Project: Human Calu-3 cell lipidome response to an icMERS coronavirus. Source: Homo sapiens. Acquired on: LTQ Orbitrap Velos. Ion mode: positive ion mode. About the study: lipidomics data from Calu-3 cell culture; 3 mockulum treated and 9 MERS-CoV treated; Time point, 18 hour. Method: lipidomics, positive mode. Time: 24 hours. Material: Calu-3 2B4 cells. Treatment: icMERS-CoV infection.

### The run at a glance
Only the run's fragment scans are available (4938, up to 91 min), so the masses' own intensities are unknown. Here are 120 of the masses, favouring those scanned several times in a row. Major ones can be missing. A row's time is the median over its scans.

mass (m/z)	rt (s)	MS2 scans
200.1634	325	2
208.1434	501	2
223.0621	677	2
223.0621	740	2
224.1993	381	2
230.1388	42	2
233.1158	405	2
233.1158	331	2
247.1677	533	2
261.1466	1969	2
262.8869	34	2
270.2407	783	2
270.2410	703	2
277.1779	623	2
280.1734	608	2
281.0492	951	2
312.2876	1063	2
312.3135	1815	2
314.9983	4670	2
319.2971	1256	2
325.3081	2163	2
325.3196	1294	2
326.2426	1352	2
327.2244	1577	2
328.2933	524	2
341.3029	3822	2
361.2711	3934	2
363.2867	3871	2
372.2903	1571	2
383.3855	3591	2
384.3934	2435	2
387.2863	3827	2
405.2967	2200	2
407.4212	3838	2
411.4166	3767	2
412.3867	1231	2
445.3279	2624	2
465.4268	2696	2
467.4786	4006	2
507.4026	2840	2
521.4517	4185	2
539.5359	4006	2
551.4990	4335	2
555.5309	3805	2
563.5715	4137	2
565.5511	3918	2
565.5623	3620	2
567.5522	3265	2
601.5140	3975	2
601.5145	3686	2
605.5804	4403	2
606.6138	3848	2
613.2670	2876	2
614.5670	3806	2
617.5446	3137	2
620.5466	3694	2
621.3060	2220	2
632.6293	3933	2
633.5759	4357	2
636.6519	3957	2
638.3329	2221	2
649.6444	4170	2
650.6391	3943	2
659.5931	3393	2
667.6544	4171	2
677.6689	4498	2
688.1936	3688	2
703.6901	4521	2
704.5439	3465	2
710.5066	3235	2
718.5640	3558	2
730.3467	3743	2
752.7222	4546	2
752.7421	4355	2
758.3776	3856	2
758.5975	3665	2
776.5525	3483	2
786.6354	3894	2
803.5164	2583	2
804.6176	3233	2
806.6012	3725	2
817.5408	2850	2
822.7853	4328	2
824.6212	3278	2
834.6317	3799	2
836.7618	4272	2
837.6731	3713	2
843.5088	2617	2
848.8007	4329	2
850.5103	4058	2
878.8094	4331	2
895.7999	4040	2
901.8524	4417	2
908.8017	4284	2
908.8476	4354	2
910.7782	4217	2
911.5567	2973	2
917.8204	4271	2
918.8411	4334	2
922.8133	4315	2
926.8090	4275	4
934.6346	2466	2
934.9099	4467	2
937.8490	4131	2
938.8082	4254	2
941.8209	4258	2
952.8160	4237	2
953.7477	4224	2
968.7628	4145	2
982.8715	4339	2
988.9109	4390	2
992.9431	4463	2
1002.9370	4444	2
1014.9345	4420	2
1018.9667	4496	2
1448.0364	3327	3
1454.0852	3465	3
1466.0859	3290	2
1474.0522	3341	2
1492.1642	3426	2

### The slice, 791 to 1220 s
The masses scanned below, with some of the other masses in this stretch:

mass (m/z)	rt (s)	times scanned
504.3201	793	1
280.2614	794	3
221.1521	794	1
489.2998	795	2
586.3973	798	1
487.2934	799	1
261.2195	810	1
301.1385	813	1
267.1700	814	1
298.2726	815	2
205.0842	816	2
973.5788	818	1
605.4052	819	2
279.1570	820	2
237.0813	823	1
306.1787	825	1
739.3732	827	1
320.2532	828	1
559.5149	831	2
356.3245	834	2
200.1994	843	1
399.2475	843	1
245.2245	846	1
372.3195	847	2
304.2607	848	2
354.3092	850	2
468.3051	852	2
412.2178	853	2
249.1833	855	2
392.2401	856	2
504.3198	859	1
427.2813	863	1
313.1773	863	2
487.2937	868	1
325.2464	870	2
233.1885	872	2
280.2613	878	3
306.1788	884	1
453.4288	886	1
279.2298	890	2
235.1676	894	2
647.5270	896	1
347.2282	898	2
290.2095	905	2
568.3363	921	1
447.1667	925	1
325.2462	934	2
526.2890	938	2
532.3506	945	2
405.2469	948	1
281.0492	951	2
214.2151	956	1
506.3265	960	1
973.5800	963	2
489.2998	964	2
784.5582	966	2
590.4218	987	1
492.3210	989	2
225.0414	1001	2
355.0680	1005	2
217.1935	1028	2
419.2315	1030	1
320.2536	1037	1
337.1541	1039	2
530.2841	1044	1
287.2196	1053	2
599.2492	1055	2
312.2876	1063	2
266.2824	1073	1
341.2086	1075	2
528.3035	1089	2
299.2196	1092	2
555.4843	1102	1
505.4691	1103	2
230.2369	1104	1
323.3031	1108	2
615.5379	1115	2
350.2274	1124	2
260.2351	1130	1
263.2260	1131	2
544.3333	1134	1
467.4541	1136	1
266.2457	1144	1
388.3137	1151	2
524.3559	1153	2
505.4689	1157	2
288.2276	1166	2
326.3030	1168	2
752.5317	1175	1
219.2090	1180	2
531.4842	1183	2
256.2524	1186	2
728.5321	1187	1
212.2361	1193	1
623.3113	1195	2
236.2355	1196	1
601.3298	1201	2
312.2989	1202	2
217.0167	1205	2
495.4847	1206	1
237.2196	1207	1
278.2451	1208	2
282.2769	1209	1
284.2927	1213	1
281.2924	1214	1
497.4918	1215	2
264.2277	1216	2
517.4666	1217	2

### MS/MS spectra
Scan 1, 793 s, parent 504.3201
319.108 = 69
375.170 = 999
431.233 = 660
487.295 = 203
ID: Ion formula probably C29H47NO4P+. Estimated probability 0.59.
Candidates for C29H43O4P [M+NH4]+, with the chance of each:
  CC(C)(C)c1cc2c(c(C(C)(C)C)c1)OP(=O)(O)Oc1c(cc(C(C)(C)C)cc1C(C)(C)C)C2 47%
  something else 53%
Peaks:
  319.108 C17H20O4P+
  375.170 C21H28O4P+
  431.233 C25H36O4P+
  487.295 C29H44O4P+

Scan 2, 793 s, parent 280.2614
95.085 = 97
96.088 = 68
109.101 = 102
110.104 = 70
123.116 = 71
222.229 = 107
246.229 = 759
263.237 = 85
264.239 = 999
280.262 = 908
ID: Ion formula C18H34NO+; adduct and structure open. This scan alone may not settle the call. Some main peaks are unassigned, so the spectrum may be mixed.

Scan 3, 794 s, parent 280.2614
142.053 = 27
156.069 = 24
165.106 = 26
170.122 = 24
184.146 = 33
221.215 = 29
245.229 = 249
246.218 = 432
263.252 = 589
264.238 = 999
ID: Ion formula probably C18H34NO+. Some main peaks are unassigned, so the spectrum may be mixed.

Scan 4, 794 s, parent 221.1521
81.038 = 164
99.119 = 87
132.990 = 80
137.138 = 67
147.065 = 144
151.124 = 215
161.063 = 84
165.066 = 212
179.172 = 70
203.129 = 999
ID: Ion formula C14H21O2+; adduct and structure open. This scan alone may not settle the call. Some main peaks are unassigned, so the spectrum may be mixed.

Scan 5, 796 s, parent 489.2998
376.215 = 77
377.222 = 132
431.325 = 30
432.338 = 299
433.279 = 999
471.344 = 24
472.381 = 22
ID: Ion formula probably C29H44O4P+. The selected precursor is its M+2 isotope peak.

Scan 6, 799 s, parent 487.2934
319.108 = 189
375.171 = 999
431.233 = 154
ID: [M+H]+ of C29H43O4P; best candidate, uncertain: CC(C)(C)c1cc2c(c(C(C)(C)C)c1)OP(=O)(O)Oc1c(cc(C(C)(C)C)cc1C(C)(C)C)C2. Estimated probability 0.54. Likely class: Organic phosphoric acids and derivatives.
Candidates for C29H43O4P [M+H]+, with the chance of each:
  CC(C)(C)c1cc2c(c(C(C)(C)C)c1)OP(=O)(O)Oc1c(cc(C(C)(C)C)cc1C(C)(C)C)C2 54%
  CC(C)(C)c1ccc2c(C(C)(C)C)c1Cc1c(C(C)(C)C)ccc(c1C(C)(C)C)OP(=O)(O)O2 4%
  COP1(=O)Oc2c(cc(C(C)(C)C)cc2C(C)(C)C)-c2cc(C(C)(C)C)cc(C(C)(C)C)c2O1 4%
  CC(C)(C)c1cc2c(c(C(C)(C)C)c1)Cc1c(cc(C(C)(C)C)cc1C(C)(C)C)OP(=O)(O)O2 4%
  something else 34%
Peaks:
  319.108 C17H20O4P+
  375.171 C21H28O4P+
  431.233 C25H36O4P+

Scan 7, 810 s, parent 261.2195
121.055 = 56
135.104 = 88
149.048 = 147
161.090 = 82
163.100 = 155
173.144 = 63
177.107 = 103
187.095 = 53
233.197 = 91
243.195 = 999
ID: Ion formula C18H29O+; adduct and structure open. This scan alone may not settle the call. Some main peaks are unassigned, so the spectrum may be mixed.

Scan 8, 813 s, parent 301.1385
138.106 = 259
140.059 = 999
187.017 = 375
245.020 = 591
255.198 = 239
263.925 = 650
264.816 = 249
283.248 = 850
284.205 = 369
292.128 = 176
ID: Ion formula probably C16H22NaO4+. Some main peaks are unassigned, so the spectrum may be mixed.

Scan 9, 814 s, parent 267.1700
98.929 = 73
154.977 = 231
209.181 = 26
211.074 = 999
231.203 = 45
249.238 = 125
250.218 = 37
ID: Ion formula probably C12H28O4P+. This scan alone may not settle the call. Some main peaks are unassigned, so the spectrum may be mixed.

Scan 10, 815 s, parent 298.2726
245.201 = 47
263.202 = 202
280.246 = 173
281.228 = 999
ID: Ion formula C18H36NO2+; adduct and structure open. This scan alone may not settle the call. Some main peaks are unassigned, so the spectrum may be mixed.

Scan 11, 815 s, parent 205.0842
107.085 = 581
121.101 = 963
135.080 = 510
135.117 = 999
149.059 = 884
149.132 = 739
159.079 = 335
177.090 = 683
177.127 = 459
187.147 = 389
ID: Ion formula probably C12H13O3+.

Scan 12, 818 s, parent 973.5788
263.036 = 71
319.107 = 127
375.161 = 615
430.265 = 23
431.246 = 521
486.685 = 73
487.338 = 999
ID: Ion formula probably C58H87O8P2+. This scan alone may not settle the call. Estimated probability 0.82.
Peaks:
  319.107 C10H25O7P2+
  431.246 C22H41O4P2+

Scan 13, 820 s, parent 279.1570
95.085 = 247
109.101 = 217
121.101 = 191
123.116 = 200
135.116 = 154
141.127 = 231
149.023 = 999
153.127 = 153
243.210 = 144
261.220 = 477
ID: Likely formula C16H22O4 ([M+H]+, ion C16H23O4+). Estimated probability 0.94. Likely class: Benzene and substituted derivatives.
Peaks:
  95.085 C7H11+
  109.101 C8H13+
  121.101 C9H13+
  123.116 C9H15+
  135.116 C10H15+
  141.127 C9H17O+
  149.023 C8H5O3+
  153.127 C10H17O+

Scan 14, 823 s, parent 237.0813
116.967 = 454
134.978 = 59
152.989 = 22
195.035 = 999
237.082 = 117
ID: Reads as inorganic or metal-containing ion. Estimated probability 0.93.

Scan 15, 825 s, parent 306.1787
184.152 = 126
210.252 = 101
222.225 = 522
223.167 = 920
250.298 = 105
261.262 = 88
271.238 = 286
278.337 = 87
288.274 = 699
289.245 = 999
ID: Ion formula probably C16H24N3O3+. This scan alone may not settle the call.

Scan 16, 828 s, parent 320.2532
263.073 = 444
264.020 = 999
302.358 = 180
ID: Ion formula probably C18H35NNaO2+. This ion alone may not settle the call.

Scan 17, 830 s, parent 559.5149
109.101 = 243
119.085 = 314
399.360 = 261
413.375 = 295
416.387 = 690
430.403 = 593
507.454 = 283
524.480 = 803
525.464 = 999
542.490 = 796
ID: Ion formula probably C36H67N2O2+. This ion alone may not settle the call. Estimated probability 0.75.
Peaks:
  109.101 C8H13+
  119.085 C9H11+
  399.360 C28H47O+
  413.375 C29H49O+
  416.387 C28H50NO+
  430.403 C29H52NO+
  524.480 C36H62NO+
  542.490 C36H64NO2+

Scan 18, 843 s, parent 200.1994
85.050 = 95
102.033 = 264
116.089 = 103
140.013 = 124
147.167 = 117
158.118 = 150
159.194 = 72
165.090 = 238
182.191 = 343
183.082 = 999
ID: Ion formula probably C12H26NO+. Some main peaks are unassigned, so the spectrum may be mixed.

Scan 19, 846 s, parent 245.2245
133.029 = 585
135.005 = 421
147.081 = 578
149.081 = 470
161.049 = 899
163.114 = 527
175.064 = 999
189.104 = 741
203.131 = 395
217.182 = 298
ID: Ion formula C18H29+; adduct and structure open. This scan alone may not settle the call. Some main peaks are unassigned, so the spectrum may be mixed.

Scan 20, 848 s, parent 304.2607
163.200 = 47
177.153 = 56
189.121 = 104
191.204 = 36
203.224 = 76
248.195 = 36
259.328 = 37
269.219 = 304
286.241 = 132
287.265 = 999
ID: Ion formula C20H34NO+; adduct and structure open. This scan alone may not settle the call. Some main peaks are unassigned, so the spectrum may be mixed.

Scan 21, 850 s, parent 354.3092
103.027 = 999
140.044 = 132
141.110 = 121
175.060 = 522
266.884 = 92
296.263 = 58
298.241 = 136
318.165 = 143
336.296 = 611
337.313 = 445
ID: Reads as siloxane background ion. This scan alone may not settle the call. Estimated probability 0.93.

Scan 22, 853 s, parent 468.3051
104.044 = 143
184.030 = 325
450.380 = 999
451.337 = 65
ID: Ion formula C22H47NO7P+; adduct and structure open. This scan alone may not settle the call. Some main peaks are unassigned, so the spectrum may be mixed.

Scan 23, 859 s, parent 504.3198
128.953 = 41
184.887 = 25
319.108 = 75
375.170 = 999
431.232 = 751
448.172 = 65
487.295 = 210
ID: Ion formula probably C29H47NO4P+. Estimated probability 0.59.
Candidates for C29H43O4P [M+NH4]+, with the chance of each:
  CC(C)(C)c1cc2c(c(C(C)(C)C)c1)OP(=O)(O)Oc1c(cc(C(C)(C)C)cc1C(C)(C)C)C2 47%
  something else 53%
Peaks:
  319.108 C17H20O4P+
  375.170 C21H28O4P+
  431.232 C25H36O4P+
  487.295 C29H44O4P+

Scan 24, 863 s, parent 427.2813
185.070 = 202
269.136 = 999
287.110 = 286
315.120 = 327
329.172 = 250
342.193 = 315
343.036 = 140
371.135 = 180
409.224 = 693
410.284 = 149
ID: Ion formula probably C27H39O4+. This scan alone may not settle the call. Some main peaks are unassigned, so the spectrum may be mixed.

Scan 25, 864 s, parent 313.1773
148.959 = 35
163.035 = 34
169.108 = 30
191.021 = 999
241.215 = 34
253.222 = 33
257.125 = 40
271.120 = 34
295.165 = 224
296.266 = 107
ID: Ion formula C20H25O3+; adduct and structure open. This scan alone may not settle the call. Some main peaks are unassigned, so the spectrum may be mixed.

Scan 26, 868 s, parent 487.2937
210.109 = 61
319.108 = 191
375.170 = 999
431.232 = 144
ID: [M+H]+ of C29H43O4P; best candidate, uncertain: CC(C)(C)c1cc2c(c(C(C)(C)C)c1)OP(=O)(O)Oc1c(cc(C(C)(C)C)cc1C(C)(C)C)C2. Estimated probability 0.53. Likely class: Organic phosphoric acids and derivatives.
Candidates for C29H43O4P [M+H]+, with the chance of each:
  CC(C)(C)c1cc2c(c(C(C)(C)C)c1)OP(=O)(O)Oc1c(cc(C(C)(C)C)cc1C(C)(C)C)C2 53%
  CC(C)(C)c1ccc2c(C(C)(C)C)c1Cc1c(C(C)(C)C)ccc(c1C(C)(C)C)OP(=O)(O)O2 4%
  COP1(=O)Oc2c(cc(C(C)(C)C)cc2C(C)(C)C)-c2cc(C(C)(C)C)cc(C(C)(C)C)c2O1 4%
  CC(C)(C)c1cc2c(c(C(C)(C)C)c1)Cc1c(cc(C(C)(C)C)cc1C(C)(C)C)OP(=O)(O)O2 4%
  something else 35%
Peaks:
  319.108 C17H20O4P+
  375.170 C21H28O4P+
  431.232 C25H36O4P+

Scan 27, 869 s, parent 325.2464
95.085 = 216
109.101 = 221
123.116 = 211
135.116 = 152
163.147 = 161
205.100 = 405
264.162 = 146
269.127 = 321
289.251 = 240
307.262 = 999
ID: Ion formula probably C18H33N2O3+. This scan alone may not settle the call.

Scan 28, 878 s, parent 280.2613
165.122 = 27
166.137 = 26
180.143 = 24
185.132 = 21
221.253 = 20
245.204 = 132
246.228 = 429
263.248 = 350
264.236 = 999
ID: Ion formula probably C18H34NO+. This scan alone may not settle the call. Some main peaks are unassigned, so the spectrum may be mixed.

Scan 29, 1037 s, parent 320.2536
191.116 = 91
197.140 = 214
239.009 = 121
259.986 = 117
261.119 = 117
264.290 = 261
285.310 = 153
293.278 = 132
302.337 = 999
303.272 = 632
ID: Ion formula probably C18H35NNaO2+. This ion alone may not settle the call.

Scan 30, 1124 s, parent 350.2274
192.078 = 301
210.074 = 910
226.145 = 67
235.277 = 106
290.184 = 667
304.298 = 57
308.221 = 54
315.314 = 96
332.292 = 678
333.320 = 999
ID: Ion formula probably C18H33NNaO4+. This scan alone may not settle the call.

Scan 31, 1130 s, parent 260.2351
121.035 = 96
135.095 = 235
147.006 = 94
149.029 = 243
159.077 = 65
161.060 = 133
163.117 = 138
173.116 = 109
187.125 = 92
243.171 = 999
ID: Ion formula probably C18H30N+. This ion alone may not settle the call. Some main peaks are unassigned, so the spectrum may be mixed.

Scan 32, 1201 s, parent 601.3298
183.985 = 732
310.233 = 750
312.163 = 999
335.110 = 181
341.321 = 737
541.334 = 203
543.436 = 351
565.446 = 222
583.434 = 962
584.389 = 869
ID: Ion formula probably C27H54O12P+. This scan alone may not settle the call.

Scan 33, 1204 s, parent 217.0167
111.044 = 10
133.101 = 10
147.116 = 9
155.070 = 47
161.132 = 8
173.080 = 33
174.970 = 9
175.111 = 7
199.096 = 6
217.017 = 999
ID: Neutral losses: C3H6 to 174.970. By mass alone: 111.044 C6H7O2+. No formula scored well. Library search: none.

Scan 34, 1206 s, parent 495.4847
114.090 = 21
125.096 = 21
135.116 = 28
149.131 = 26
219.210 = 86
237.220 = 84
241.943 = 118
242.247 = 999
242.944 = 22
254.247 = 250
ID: Ion formula probably C31H63N2O2+. Estimated probability 0.80.
Candidates for C31H62N2O2 [M+H]+, with the chance of each:
  N-[(pentadecanoylamino)methyl]pentadecanamide, CCCCCCCCCCCCCCC(=O)NCNC(=O)CCCCCCCCCCCCCC 24%
  something else 76%
Peaks:
  219.210 C16H27+
  237.220 C16H29O+
  242.247 C15H32NO+
  254.247 C16H32NO+

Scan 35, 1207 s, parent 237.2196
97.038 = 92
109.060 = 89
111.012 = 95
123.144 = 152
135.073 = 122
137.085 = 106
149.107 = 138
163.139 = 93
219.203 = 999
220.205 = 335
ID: Ion formula C16H29O+; adduct and structure open. This scan alone may not settle the call. Some main peaks are unassigned, so the spectrum may be mixed.

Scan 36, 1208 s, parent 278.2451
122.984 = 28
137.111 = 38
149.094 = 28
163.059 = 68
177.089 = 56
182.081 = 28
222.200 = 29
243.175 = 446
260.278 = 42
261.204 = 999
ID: Ion formula probably C18H32NO+. This scan alone may not settle the call. Some main peaks are unassigned, so the spectrum may be mixed.

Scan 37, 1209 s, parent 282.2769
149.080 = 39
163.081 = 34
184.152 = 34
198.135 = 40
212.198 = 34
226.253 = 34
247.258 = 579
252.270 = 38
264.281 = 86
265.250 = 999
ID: Ion formula probably C18H36NO+.

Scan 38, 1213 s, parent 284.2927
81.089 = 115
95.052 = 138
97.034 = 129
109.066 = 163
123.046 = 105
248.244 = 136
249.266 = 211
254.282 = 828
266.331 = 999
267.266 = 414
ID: Ion formula probably C18H38NO+.

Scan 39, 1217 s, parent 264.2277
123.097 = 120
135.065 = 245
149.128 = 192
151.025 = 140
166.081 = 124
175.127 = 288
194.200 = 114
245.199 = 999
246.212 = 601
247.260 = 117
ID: By mass alone: 149.128 C6H17N2O2+. No formula scored well. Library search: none.

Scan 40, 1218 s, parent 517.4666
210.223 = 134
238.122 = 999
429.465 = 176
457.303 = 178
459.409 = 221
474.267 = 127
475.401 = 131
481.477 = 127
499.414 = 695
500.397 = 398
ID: Ion formula probably C31H62N2NaO2+. This ion alone may not settle the call.

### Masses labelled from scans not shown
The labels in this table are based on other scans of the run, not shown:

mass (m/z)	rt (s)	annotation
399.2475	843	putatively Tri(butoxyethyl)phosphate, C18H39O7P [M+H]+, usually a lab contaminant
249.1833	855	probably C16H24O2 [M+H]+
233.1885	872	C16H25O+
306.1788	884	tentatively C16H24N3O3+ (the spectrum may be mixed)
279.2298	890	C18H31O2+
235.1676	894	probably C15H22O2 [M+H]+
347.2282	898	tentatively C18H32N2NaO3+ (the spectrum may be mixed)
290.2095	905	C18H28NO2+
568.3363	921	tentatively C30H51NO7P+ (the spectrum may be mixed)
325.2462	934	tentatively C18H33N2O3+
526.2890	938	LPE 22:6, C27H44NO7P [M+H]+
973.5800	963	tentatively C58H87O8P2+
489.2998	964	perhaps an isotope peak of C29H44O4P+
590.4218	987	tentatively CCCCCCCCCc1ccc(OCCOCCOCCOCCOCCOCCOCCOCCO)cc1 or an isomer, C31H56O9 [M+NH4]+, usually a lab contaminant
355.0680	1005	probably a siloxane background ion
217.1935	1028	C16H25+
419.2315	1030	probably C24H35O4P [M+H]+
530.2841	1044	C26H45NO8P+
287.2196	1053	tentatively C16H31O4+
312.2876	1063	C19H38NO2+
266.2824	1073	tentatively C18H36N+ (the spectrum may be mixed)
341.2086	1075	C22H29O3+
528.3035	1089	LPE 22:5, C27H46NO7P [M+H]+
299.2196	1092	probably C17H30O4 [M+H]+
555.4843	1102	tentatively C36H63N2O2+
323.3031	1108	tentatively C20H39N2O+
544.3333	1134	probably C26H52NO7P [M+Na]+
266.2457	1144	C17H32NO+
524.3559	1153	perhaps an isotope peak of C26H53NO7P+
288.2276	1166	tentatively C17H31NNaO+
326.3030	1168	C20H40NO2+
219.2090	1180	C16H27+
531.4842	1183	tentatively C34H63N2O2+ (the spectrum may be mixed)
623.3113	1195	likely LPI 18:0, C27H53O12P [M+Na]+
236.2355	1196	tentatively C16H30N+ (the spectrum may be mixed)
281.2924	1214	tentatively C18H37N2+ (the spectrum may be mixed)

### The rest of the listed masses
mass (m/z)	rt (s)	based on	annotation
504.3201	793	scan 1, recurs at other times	tentatively C29H47NO4P+ (perhaps background, or a peak's tail)
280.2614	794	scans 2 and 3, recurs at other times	probably C18H34NO+ (the spectrum may be mixed) (perhaps background, or a peak's tail)
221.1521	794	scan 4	probably C14H21O2+ (the spectrum may be mixed)
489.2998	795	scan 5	perhaps an isotope peak of C29H44O4P+
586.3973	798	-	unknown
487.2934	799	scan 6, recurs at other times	tentatively CC(C)(C)c1cc2c(c(C(C)(C)C)c1)OP(=O)(O)Oc1c(cc(C(C)(C)C)cc1C(C)(C)C)C2, C29H43O4P [M+H]+, usually a lab contaminant (perhaps background, or a peak's tail)
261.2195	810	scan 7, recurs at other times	probably C18H29O+ (the spectrum may be mixed) (perhaps background, or a peak's tail)
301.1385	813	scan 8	tentatively C16H22NaO4+ (the spectrum may be mixed)
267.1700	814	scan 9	tentatively C12H28O4P+ (the spectrum may be mixed)
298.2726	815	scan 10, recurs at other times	probably C18H36NO2+ (the spectrum may be mixed) (perhaps background, or a peak's tail)
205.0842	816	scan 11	tentatively C12H13O3+
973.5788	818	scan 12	tentatively C58H87O8P2+
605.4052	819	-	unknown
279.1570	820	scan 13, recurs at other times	probably C16H22O4 [M+H]+ (perhaps background, or a peak's tail)
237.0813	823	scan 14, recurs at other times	probably an inorganic or metal-containing ion (perhaps background, or a peak's tail)
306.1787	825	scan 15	tentatively C16H24N3O3+
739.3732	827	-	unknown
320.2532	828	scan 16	tentatively C18H35NNaO2+
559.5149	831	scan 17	tentatively C36H67N2O2+
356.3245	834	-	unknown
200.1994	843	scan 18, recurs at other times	tentatively C12H26NO+ (the spectrum may be mixed) (perhaps background, or a peak's tail)
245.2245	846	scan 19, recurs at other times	probably C18H29+ (the spectrum may be mixed) (perhaps background, or a peak's tail)
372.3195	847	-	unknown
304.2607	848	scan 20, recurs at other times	probably C20H34NO+ (the spectrum may be mixed) (perhaps background, or a peak's tail)
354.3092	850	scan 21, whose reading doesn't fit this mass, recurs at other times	unknown (perhaps background, or a peak's tail)
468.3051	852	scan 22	probably C22H47NO7P+ (the spectrum may be mixed)
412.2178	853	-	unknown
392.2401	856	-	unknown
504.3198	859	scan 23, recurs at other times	tentatively C29H47NO4P+ (perhaps background, or a peak's tail)
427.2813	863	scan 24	tentatively C27H39O4+ (the spectrum may be mixed)
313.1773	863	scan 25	probably C20H25O3+ (the spectrum may be mixed)
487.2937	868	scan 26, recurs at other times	tentatively CC(C)(C)c1cc2c(c(C(C)(C)C)c1)OP(=O)(O)Oc1c(cc(C(C)(C)C)cc1C(C)(C)C)C2, C29H43O4P [M+H]+, usually a lab contaminant (perhaps background, or a peak's tail)
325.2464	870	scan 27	tentatively C18H33N2O3+
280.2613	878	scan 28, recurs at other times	tentatively C18H34NO+ (the spectrum may be mixed) (perhaps background, or a peak's tail)
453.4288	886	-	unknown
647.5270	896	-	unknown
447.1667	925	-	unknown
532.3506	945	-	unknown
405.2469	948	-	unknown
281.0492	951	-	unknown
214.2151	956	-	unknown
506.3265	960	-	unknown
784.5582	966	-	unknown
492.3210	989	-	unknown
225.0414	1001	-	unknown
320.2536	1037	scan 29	tentatively C18H35NNaO2+
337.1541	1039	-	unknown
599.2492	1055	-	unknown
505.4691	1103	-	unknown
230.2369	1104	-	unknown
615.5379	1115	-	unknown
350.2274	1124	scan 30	tentatively C18H33NNaO4+
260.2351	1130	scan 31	tentatively C18H30N+ (the spectrum may be mixed)
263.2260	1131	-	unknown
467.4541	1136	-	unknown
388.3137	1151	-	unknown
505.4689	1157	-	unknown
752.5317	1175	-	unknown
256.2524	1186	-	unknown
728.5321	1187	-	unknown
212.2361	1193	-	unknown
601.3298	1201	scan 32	tentatively C27H54O12P+
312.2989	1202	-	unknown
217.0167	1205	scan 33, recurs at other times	unknown (perhaps background, or a peak's tail)
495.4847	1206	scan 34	tentatively C31H63N2O2+
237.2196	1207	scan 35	probably C16H29O+ (the spectrum may be mixed)
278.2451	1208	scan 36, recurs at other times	tentatively C18H32NO+ (the spectrum may be mixed) (perhaps background, or a peak's tail)
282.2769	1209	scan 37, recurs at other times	tentatively C18H36NO+ (perhaps background, or a peak's tail)
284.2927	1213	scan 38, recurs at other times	tentatively C18H38NO+ (perhaps background, or a peak's tail)
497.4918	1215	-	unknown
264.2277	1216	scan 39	unknown
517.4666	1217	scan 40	tentatively C31H62N2NaO2+